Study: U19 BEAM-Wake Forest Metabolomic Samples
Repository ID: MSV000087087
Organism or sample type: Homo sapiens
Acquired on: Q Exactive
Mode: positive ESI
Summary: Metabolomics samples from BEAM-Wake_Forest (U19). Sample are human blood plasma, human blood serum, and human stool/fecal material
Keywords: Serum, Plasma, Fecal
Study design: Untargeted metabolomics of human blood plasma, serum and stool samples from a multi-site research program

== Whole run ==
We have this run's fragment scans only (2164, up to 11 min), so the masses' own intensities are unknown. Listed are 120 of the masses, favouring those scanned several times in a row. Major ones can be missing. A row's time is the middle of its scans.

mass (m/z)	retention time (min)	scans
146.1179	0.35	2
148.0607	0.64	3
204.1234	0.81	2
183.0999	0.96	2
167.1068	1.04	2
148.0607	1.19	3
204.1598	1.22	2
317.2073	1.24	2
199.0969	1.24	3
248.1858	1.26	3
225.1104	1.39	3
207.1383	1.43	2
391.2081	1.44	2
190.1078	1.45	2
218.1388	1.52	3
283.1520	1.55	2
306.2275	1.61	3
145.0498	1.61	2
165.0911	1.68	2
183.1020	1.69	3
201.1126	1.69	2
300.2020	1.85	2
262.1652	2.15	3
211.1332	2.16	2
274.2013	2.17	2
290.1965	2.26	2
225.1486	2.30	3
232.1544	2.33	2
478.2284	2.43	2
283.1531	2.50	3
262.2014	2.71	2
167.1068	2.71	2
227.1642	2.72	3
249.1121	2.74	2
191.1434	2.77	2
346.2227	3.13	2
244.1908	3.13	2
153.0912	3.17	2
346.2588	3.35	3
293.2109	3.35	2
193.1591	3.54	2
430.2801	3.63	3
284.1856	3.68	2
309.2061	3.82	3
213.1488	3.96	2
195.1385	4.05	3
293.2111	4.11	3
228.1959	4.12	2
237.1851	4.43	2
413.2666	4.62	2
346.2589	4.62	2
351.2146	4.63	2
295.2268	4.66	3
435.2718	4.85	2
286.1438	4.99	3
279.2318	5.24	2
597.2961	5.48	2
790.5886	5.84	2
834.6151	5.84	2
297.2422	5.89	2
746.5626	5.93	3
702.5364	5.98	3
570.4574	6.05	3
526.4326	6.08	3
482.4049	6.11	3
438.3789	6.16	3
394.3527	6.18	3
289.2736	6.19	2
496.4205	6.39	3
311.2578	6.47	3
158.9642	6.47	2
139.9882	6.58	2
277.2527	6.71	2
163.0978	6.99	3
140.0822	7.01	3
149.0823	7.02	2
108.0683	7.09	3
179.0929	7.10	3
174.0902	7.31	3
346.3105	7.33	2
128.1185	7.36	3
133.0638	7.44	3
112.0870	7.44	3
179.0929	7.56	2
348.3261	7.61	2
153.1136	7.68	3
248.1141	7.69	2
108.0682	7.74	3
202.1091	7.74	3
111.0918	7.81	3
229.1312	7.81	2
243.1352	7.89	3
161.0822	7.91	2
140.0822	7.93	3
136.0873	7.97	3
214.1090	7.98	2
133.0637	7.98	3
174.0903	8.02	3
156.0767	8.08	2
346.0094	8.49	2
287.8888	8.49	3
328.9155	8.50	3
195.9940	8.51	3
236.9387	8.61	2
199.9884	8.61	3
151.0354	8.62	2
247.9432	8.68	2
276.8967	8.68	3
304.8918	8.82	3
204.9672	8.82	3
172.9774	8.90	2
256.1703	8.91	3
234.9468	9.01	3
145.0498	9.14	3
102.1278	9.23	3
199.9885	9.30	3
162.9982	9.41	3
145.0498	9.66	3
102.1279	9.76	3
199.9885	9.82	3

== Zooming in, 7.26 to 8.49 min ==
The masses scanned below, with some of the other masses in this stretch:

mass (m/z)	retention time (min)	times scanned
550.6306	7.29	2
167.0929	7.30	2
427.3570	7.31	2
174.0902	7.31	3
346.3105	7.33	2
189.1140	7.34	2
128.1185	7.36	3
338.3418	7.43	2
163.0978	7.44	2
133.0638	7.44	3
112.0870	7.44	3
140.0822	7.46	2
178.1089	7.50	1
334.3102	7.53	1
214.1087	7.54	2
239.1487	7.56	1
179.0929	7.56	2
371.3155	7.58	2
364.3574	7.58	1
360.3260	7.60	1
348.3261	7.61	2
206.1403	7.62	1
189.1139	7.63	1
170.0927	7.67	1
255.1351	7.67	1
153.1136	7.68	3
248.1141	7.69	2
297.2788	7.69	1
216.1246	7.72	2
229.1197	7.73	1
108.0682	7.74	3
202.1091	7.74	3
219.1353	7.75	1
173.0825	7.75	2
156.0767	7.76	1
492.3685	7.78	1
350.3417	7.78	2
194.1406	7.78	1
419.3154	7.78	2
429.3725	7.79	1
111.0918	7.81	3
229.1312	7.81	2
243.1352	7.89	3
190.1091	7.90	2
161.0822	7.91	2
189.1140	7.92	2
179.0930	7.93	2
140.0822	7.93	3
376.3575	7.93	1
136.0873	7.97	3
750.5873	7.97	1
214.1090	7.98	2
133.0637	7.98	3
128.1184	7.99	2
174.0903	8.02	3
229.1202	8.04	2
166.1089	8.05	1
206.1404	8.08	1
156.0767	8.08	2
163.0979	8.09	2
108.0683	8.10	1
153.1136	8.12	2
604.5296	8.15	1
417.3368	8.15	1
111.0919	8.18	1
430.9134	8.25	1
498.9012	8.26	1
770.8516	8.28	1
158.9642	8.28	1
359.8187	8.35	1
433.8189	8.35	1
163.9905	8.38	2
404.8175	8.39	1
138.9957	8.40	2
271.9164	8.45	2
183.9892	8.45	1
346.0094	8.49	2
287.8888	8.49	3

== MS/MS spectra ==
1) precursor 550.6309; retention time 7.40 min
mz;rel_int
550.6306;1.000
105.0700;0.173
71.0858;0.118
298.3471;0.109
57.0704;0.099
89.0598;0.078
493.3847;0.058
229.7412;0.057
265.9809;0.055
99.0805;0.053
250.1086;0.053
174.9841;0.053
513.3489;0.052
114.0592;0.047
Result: Small ions: 105.0700 C8H9+, 99.0805 C6H11O+, 89.0598 C4H9O2+, 71.0858 C5H11+, 57.0704 C4H9+. Commonly read as 89.0598 (polyethylene glycol unit), though other structures fit. No formula scored well. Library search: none.

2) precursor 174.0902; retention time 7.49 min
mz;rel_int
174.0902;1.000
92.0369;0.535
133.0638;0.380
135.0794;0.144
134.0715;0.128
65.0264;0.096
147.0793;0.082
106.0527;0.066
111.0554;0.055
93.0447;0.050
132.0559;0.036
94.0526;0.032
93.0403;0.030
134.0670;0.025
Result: Losses from the precursor: HCN to 147.0793. Small ions: 134.0715 C7H8N3+, 132.0559 C7H6N3+. No formula scored well. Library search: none.

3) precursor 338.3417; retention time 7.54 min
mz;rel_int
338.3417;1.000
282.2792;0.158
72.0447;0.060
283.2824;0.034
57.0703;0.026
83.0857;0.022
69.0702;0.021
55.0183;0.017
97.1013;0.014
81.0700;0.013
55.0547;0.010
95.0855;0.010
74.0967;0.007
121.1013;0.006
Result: A weak lead: FA 18:1 amide of isobutylamine, C22H43NO, [M+H]+.
Assigned peaks: 338.3417 C22H44NO+ (precursor); 282.2792 C18H36NO+ loss of C4H8; 97.1013 C7H13+; 95.0855 C7H11+; 83.0857 C6H11+; 81.0700 C6H9+; 74.0967 C4H12N+; 72.0447 C3H6NO+; 69.0702 C5H9+; 57.0703 C4H9+; 55.0547 C4H7+; 55.0183 C3H3O+

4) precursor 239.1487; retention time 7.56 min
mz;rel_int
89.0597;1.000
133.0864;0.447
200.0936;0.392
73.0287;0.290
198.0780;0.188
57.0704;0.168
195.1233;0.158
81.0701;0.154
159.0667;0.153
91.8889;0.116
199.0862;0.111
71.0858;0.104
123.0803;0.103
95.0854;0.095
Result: [M+H]+ of C10H22O6; a weak lead is pentaethylene glycol, OCCOCCOCCOCCOCCO or something close to it. A better scan would help confirm this.
Candidates for C10H22O6 [M+H]+, with the chance of each: pentaethylene glycol, OCCOCCOCCOCCOCCO, p=0.39; something else, p=0.61
Assigned peaks: 195.1233 C8H19O5+ loss of C2H4O; 133.0864 C6H13O3+; 123.0803 C8H11O+; 95.0854 C7H11+; 89.0597 C4H9O2+; 81.0701 C6H9+; 73.0287 C3H5O2+; 71.0858 C5H11+; 57.0704 C4H9+

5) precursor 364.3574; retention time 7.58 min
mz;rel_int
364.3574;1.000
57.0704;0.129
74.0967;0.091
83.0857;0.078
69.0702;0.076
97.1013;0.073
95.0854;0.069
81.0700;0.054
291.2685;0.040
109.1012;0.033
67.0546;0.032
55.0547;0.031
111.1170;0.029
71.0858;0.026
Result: A weak lead: FA 20:2 amide of isobutylamine, C24H45NO, [M+H]+.
Assigned peaks: 364.3574 C24H46NO+ (precursor); 291.2685 C20H35O+ loss of C4H11N; 111.1170 C8H15+; 109.1012 C8H13+; 97.1013 C7H13+; 95.0854 C7H11+; 83.0857 C6H11+; 81.0700 C6H9+; 74.0967 C4H12N+; 71.0858 C5H11+; 69.0702 C5H9+; 67.0546 C5H7+; 57.0704 C4H9+; 55.0547 C4H7+

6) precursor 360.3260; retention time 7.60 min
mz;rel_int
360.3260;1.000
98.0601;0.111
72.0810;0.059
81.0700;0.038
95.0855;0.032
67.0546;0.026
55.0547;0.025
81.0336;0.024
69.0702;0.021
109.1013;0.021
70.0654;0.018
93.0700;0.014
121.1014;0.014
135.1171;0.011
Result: A weak lead: FA 20:3 amide of pyrrolidine, C24H41NO, [M+H]+.
Assigned peaks: 360.3260 C24H42NO+ (precursor); 135.1171 C10H15+; 121.1014 C9H13+; 109.1013 C8H13+; 98.0601 C5H8NO+; 95.0855 C7H11+; 93.0700 C7H9+; 81.0700 C6H9+; 81.0336 C5H5O+; 72.0810 C4H10N+; 70.0654 C4H8N+; 69.0702 C5H9+; 67.0546 C5H7+; 55.0547 C4H7+

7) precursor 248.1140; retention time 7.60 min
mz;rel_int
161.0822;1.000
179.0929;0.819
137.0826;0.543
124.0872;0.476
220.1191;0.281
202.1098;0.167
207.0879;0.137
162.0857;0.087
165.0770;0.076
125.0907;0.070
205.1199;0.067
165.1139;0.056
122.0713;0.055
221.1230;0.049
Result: Best ion formula, uncertain: C11H14N5O2+.
Assigned peaks: 220.1191 C10H14N5O+ loss of CO; 207.0879 C9H11N4O2+ loss of C2H3N; 202.1098 C10H12N5+ loss of CH2O2; 179.0929 C8H11N4O+ loss of C3H3NO; 165.1139 C8H13N4+ loss of C3HNO2; 165.0770 C7H9N4O+ loss of C4H5NO; 161.0822 C8H9N4+ loss of C3H5NO2; 137.0826 C6H9N4+; 124.0872 C6H10N3+; 122.0713 C6H8N3+

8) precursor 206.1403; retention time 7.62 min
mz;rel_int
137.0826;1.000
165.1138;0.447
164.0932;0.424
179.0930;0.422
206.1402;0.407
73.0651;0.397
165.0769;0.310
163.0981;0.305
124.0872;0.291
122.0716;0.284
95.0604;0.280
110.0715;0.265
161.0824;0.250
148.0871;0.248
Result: Best ion formula, uncertain: C10H16N5+.
Assigned peaks: 206.1402 C10H16N5+ (precursor); 165.1138 C8H13N4+ loss of C2H3N; 164.0932 C7H10N5+ loss of C3H6; 163.0981 C8H11N4+ loss of C2H5N; 161.0824 C8H9N4+ loss of C2H7N; 148.0871 C8H10N3+ loss of C2H6N2; 137.0826 C6H9N4+ loss of C4H7N; 124.0872 C6H10N3+ loss of C4H6N2; 122.0716 C6H8N3+ loss of C4H8N2; 110.0715 C5H8N3+ loss of C5H8N2; 95.0604 C5H7N2+

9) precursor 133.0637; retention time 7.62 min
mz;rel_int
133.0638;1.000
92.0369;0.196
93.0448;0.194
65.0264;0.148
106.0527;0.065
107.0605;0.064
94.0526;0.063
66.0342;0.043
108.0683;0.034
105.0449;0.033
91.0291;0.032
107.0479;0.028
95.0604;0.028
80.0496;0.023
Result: Losses from the precursor: HCN to 106.0527. Small ions: 105.0449 C6H5N2+, 93.0448 C5H5N2+, 91.0291 C5H3N2+, 66.0342 C4H4N+. No formula scored well. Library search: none.

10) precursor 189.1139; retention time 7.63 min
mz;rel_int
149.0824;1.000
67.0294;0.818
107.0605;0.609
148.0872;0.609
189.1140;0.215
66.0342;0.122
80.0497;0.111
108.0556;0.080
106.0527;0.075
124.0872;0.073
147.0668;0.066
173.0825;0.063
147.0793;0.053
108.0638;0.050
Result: Best ion formula, uncertain: C10H13N4+.
Assigned peaks: 189.1140 C10H13N4+ (precursor); 173.0825 C9H9N4+ loss of CH4; 149.0824 C7H9N4+ loss of C3H4; 148.0872 C8H10N3+ loss of C2H3N; 147.0668 C7H7N4+ loss of C3H6; 124.0872 C6H10N3+ loss of C4H3N; 108.0556 C5H6N3+ loss of C5H7N; 107.0605 C6H7N2+ loss of C4H6N2; 80.0497 C5H6N+; 67.0294 C3H3N2+; 66.0342 C4H4N+

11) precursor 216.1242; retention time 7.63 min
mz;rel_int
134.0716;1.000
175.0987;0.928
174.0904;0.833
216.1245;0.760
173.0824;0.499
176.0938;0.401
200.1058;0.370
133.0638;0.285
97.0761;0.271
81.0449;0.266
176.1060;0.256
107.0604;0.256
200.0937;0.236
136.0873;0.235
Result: Ion formula C11H14N5+; adduct and structure open. A better scan would help confirm this.
Assigned peaks: 216.1245 C11H14N5+ (precursor); 200.1058 C11H12N4+•; 200.0937 C10H10N5+ loss of CH4; 176.1060 C9H12N4+•; 176.0938 C8H10N5+ loss of C3H4; 175.0987 C9H11N4+ loss of C2H3N; 174.0904 C9H10N4+•; 173.0824 C9H9N4+ loss of C2H5N; 136.0873 C7H10N3+ loss of C4H4N2; 134.0716 C7H8N3+ loss of C4H6N2; 133.0638 C7H7N3+•; 107.0604 C6H7N2+; 97.0761 C5H9N2+; 81.0449 C4H5N2+

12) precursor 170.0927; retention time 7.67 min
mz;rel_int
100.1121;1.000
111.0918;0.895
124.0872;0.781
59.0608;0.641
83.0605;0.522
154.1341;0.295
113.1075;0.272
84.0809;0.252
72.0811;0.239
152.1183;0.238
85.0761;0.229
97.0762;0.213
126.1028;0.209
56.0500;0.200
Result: Ion C7H12N3O2+, likely [M+H]+ of C7H11N3O2; structure open.
Candidates, with the chance of each: 1-Methyl-L-histidine, Cn1cnc(CC(N)C(=O)O)c1 as [M+H]+, p=0.06; 3-methylhistidine, C[n+]1c[nH]cc1CC(N)C(=O)O as [M+H]+, p=0.06; 2-(1H-imidazol-5-ylmethylamino)propanoic acid, CC(NCc1cnc[nH]1)C(=O)O as [M+H]+, p=0.04; something else, p=0.84
Assigned peaks: 126.1028 C6H12N3+ loss of CO2; 124.0872 C6H10N3+ loss of CH2O2; 111.0918 C6H11N2+ loss of CHNO2; 97.0762 C5H9N2+ loss of C2H3NO2; 85.0761 C4H9N2+ loss of C3H3NO2; 84.0809 C5H10N+ loss of C2H2N2O2; 83.0605 C4H7N2+ loss of C3H5NO2; 72.0811 C4H10N+ loss of C3H2N2O2; 59.0608 C2H7N2+; 56.0500 C3H6N+

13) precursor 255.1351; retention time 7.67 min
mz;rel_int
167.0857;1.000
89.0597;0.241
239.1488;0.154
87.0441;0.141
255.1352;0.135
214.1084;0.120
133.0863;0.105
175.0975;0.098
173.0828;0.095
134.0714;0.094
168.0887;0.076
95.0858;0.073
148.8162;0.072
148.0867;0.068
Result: Ion formula C13H15N6+; adduct and structure open. Another ion of the same compound would help confirm this. Some main peaks are unassigned, so the spectrum may be mixed.

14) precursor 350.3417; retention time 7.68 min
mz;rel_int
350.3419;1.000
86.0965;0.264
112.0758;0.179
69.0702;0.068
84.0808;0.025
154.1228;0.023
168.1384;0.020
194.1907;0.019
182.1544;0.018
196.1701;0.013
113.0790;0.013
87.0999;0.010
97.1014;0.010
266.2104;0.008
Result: Ion C23H44NO+, likely [M+H]+ of C23H43NO; structure open. Likely class: Piperidines.
Assigned peaks: 350.3419 C23H44NO+ (precursor); 196.1701 C12H22NO+; 194.1907 C13H24N+; 182.1544 C11H20NO+; 168.1384 C10H18NO+; 154.1228 C9H16NO+; 112.0758 C6H10NO+; 86.0965 C5H12N+; 84.0808 C5H10N+; 69.0702 C5H9+

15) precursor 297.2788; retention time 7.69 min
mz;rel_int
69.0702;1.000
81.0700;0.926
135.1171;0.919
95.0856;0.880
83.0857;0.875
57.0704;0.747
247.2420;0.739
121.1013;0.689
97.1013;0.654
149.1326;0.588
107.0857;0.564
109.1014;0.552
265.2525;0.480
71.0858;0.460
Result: A weak lead: FA 18:1 methyl ester, C19H36O2, [M+H]+.
Assigned peaks: 265.2525 C18H33O+ loss of CH4O; 247.2420 C18H31+; 149.1326 C11H17+; 135.1171 C10H15+; 121.1013 C9H13+; 109.1014 C8H13+; 107.0857 C8H11+; 97.1013 C7H13+; 95.0856 C7H11+; 83.0857 C6H11+; 81.0700 C6H9+; 71.0858 C5H11+; 69.0702 C5H9+; 57.0704 C4H9+

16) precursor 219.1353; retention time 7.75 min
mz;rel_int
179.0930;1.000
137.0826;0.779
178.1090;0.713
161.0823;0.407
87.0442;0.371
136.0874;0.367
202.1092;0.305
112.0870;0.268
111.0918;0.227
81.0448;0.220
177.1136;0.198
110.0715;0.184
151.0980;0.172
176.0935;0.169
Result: Ion formula C10H15N6+; adduct and structure open.
Assigned peaks: 202.1092 C10H12N5+ loss of NH3; 178.1090 C8H12N5+ loss of C2H3N; 176.0935 C8H10N5+ loss of C2H5N; 161.0823 C8H9N4+ loss of C2H6N2; 151.0980 C7H11N4+ loss of C3H4N2; 137.0826 C6H9N4+ loss of C4H6N2; 136.0874 C7H10N3+ loss of C3H5N3; 112.0870 C5H10N3+; 111.0918 C6H11N2+; 110.0715 C5H8N3+; 81.0448 C4H5N2+

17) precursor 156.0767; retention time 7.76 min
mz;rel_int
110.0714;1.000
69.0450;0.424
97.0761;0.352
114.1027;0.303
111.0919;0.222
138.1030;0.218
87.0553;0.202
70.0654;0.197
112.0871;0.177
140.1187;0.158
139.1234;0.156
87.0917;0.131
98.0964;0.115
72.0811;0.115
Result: Tentatively histidine, NC(Cc1c[nH]cn1)C(=O)O (C6H9N3O2, [M+H]+).
Candidates for C6H9N3O2 [M+H]+, with the chance of each: histidine, NC(Cc1c[nH]cn1)C(=O)O, p=0.62; something else, p=0.38
Assigned peaks: 112.0871 C5H10N3+ loss of CO2; 110.0714 C5H8N3+ loss of CH2O2; 97.0761 C5H9N2+ loss of CHNO2; 87.0553 C3H7N2O+ loss of C3H3NO; 72.0811 C4H10N+ loss of C2N2O2; 70.0654 C4H8N+ loss of C2H2N2O2; 69.0450 C3H5N2+ loss of C3H5NO2

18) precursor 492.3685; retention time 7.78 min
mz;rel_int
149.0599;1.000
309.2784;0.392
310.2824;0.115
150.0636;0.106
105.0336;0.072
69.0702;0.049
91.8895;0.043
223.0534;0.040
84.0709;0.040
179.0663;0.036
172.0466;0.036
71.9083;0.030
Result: Likely 2-[2-[(Z)-octadec-9-enoyl]oxyethoxy]ethyl benzoate, CCCCCCCCC=CCCCCCCCC(=O)OCCOCCOC(=O)c1ccccc1 or a close isomer (C29H46O5, [M+NH4]+). Likely class: Benzene and substituted derivatives.
Assigned peaks: 309.2784 C20H37O2+; 149.0599 C9H9O2+; 105.0336 C7H5O+; 69.0702 C5H9+

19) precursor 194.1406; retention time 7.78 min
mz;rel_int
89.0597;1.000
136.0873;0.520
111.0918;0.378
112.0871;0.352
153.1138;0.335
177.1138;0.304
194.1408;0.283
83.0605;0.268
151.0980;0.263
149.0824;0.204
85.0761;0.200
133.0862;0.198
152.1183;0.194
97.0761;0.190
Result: Ion formula C9H16N5+; adduct and structure open. A better scan would help confirm this.
Assigned peaks: 194.1408 C9H16N5+ (precursor); 153.1138 C7H13N4+ loss of C2H3N; 152.1183 C8H14N3+ loss of CH2N2; 151.0980 C7H11N4+ loss of C2H5N; 149.0824 C7H9N4+ loss of C2H7N; 136.0873 C7H10N3+ loss of C2H6N2; 112.0871 C5H10N3+ loss of C4H6N2; 111.0918 C6H11N2+ loss of C3H5N3; 97.0761 C5H9N2+ loss of C4H7N3; 85.0761 C4H9N2+; 83.0605 C4H7N2+

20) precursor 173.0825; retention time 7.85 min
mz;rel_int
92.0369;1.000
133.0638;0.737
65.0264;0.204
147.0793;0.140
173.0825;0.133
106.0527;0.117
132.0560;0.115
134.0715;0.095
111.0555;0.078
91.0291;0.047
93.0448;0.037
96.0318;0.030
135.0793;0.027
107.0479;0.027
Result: Best ion formula, uncertain: C9H9N4+. Possibly formed in the source.
Assigned peaks: 173.0825 C9H9N4+ (precursor); 147.0793 C8H9N3+•; 134.0715 C7H8N3+ loss of C2HN; 133.0638 C7H7N3+•; 132.0560 C7H6N3+ loss of C2H3N; 106.0527 C6H6N2+•; 92.0369 C5H4N2+•; 91.0291 C5H3N2+ loss of C4H6N2; 65.0264 C4H3N+•

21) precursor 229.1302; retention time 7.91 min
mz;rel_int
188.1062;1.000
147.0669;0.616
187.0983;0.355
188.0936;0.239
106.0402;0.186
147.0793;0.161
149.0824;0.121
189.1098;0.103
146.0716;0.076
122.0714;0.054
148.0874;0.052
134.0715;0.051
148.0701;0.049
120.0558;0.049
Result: Small ions: 122.0714 C6H8N3+. No formula scored well. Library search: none.

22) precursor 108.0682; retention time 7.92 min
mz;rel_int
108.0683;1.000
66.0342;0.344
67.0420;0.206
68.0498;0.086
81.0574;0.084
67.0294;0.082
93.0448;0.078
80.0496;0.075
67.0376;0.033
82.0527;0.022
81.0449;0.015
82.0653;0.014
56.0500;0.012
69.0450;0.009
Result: Losses from the precursor: HCN to 81.0574. Small ions: 93.0448 C5H5N2+, 80.0496 C5H6N+, 68.0498 C4H6N+, 67.0294 C3H3N2+, 66.0342 C4H4N+. No formula scored well. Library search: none.

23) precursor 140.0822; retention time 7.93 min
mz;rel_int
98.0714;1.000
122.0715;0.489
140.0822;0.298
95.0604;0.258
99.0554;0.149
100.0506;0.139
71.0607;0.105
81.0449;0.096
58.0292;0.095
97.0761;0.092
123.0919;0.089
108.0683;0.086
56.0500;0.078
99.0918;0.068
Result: Ion C6H10N3O+, likely [M+H]+ of C6H9N3O; structure open.
Assigned peaks: 140.0822 C6H10N3O+ (precursor); 122.0715 C6H8N3+ loss of H2O; 100.0506 C3H6N3O+ loss of C3H4; 99.0554 C4H7N2O+ loss of C2H3N; 98.0714 C4H8N3+ loss of C2H2O; 97.0761 C5H9N2+ loss of HNCO; 95.0604 C5H7N2+ loss of CH3NO; 81.0449 C4H5N2+ loss of C2H5NO; 71.0607 C3H7N2+ loss of C3H3NO; 58.0292 C2H4NO+ loss of C4H6N2; 56.0500 C3H6N+ loss of C3H4N2O

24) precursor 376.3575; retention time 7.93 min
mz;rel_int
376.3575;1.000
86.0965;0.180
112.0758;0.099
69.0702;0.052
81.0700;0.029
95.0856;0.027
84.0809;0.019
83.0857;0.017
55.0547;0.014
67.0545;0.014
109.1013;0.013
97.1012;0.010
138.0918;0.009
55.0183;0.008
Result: A weak lead: FA 20:2 amide of piperidine, C25H45NO, [M+H]+.
Assigned peaks: 376.3575 C25H46NO+ (precursor); 138.0918 C8H12NO+; 112.0758 C6H10NO+; 109.1013 C8H13+; 97.1012 C7H13+; 95.0856 C7H11+; 86.0965 C5H12N+; 84.0809 C5H10N+; 83.0857 C6H11+; 81.0700 C6H9+; 69.0702 C5H9+; 67.0545 C5H7+; 55.0547 C4H7+; 55.0183 C3H3O+

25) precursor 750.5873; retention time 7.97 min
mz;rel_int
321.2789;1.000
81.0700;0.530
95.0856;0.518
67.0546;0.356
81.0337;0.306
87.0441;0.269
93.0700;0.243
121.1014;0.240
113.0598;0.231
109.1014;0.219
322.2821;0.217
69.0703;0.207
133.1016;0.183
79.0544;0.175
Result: Best ion formula, uncertain: C44H80NO8+.
Assigned peaks: 321.2789 C21H37O2+; 133.1016 C10H13+; 121.1014 C9H13+; 113.0598 C6H9O2+; 109.1014 C8H13+; 95.0856 C7H11+; 93.0700 C7H9+; 87.0441 C4H7O2+; 81.0700 C6H9+; 81.0337 C5H5O+; 79.0544 C6H7+; 69.0703 C5H9+; 67.0546 C5H7+

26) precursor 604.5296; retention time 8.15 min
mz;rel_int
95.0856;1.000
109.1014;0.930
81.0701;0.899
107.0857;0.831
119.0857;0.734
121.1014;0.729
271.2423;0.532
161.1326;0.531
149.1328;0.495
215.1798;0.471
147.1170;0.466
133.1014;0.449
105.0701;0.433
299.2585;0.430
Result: Ion C38H70NO4+, likely [M+NH4]+ of C38H66O4; structure open. Likely class: Fatty Acyls.
Candidates for C38H66O4 [M+NH4]+, with the chance of each: CCC=CCC=CCC=CCCCCCCCC(=O)OC(C=CCCCCCCCC)CCCCCCCCC(=O)O, p=0.05; CCCCCCC=CCC=CCCCCCCCC(=O)OC(C=CCC=CCCCCCC)CCCCCCC(=O)O, p=0.04; CCCCCC=CCC=CCCCCCCCC(=O)OCCOC(=O)CCCCCCCC=CCC=CCCCCC, p=0.04; CCCCCC(C=CC=CCCCCCCCC(=O)OC)C(C=CC=CCCCCCCCC(=O)OC)CCCCC (in silico), p=0.04; something else, p=0.83
Assigned peaks: 299.2585 C18H35O3+; 271.2423 C20H31+; 215.1798 C16H23+; 161.1326 C12H17+; 149.1328 C11H17+; 147.1170 C11H15+; 133.1014 C10H13+; 121.1014 C9H13+; 119.0857 C9H11+; 109.1014 C8H13+; 107.0857 C8H11+; 105.0701 C8H9+; 95.0856 C7H11+; 81.0701 C6H9+

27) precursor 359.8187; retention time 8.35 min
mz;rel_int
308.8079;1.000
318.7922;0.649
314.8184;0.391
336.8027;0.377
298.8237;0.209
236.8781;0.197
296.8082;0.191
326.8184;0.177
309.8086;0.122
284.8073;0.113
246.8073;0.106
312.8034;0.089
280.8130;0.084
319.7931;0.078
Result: Likely inorganic or metal-containing ion.

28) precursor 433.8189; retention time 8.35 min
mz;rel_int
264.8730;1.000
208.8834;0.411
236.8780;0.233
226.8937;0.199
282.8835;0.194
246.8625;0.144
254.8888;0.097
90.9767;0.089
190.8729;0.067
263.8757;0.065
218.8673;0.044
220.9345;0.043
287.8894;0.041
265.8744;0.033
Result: Likely inorganic or metal-containing ion.

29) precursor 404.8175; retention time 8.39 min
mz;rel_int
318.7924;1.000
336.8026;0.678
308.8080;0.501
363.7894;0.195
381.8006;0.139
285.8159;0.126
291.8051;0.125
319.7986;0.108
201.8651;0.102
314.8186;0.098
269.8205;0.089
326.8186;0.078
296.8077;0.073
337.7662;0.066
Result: Likely inorganic or metal-containing ion.

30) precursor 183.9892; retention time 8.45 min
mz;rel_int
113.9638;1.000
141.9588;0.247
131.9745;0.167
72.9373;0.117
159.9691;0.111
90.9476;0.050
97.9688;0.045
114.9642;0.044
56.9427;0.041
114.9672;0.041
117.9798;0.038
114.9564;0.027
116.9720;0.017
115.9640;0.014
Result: Likely inorganic or metal-containing ion.

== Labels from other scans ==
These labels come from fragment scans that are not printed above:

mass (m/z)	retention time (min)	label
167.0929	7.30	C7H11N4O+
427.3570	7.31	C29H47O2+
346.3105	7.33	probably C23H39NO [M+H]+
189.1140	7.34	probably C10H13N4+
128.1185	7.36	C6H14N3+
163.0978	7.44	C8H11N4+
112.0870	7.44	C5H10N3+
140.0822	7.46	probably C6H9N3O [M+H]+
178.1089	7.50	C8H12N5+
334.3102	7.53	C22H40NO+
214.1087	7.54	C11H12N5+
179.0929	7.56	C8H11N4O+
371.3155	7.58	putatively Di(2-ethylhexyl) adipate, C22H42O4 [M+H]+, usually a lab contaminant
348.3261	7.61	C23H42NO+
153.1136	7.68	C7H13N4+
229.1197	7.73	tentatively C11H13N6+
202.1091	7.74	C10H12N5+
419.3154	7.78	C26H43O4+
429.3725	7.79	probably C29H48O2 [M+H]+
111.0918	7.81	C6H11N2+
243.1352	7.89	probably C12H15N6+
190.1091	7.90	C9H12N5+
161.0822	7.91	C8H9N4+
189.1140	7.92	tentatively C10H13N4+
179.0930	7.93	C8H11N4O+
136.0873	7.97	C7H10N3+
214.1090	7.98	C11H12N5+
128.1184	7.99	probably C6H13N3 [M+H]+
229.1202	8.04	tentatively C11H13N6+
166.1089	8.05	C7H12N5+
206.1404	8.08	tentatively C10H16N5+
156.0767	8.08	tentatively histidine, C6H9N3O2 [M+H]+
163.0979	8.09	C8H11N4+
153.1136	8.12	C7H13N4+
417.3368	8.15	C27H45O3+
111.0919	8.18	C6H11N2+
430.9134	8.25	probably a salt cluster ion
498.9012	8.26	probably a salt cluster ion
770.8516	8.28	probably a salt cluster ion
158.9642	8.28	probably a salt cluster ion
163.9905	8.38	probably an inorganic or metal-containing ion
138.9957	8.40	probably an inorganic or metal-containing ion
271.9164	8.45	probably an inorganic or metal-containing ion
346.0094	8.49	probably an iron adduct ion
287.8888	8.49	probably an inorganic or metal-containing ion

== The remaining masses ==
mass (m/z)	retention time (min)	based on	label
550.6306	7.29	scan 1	unassigned
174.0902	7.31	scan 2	unassigned
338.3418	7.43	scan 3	tentatively FA 18:1 amide of isobutylamine, C22H43NO [M+H]+
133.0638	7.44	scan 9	unassigned
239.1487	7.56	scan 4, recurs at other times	tentatively pentaethylene glycol or an isomer, C10H22O6 [M+H]+, usually a lab contaminant (perhaps background, or a peak's tail)
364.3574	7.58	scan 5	tentatively FA 20:2 amide of isobutylamine, C24H45NO [M+H]+
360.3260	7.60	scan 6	tentatively FA 20:3 amide of pyrrolidine, C24H41NO [M+H]+
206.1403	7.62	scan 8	tentatively C10H16N5+
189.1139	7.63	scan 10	tentatively C10H13N4+
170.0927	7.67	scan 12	probably C7H11N3O2 [M+H]+
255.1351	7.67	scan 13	probably C13H15N6+ (the spectrum may be mixed)
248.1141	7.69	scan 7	tentatively C11H14N5O2+
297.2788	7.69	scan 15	tentatively FA 18:1 methyl ester, C19H36O2 [M+H]+
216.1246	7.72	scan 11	probably C11H14N5+
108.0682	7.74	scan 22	unassigned
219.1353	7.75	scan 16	C10H15N6+
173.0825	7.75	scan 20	tentatively C9H9N4+
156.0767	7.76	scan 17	tentatively histidine, C6H9N3O2 [M+H]+
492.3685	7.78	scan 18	likely 2-[2-[(Z)-octadec-9-enoyl]oxyethoxy]ethyl benzoate or an isomer, C29H46O5 [M+NH4]+, usually a lab contaminant
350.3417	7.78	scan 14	probably C23H43NO [M+H]+
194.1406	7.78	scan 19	probably C9H16N5+
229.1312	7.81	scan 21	unassigned
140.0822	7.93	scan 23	probably C6H9N3O [M+H]+
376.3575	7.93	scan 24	tentatively FA 20:2 amide of piperidine, C25H45NO [M+H]+
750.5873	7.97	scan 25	tentatively C44H80NO8+
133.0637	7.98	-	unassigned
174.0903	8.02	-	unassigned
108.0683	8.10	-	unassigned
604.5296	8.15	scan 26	probably C38H66O4 [M+NH4]+
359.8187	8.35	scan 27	probably an inorganic or metal-containing ion
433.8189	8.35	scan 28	probably an inorganic or metal-containing ion
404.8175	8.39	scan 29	probably an inorganic or metal-containing ion
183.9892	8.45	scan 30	probably an inorganic or metal-containing ion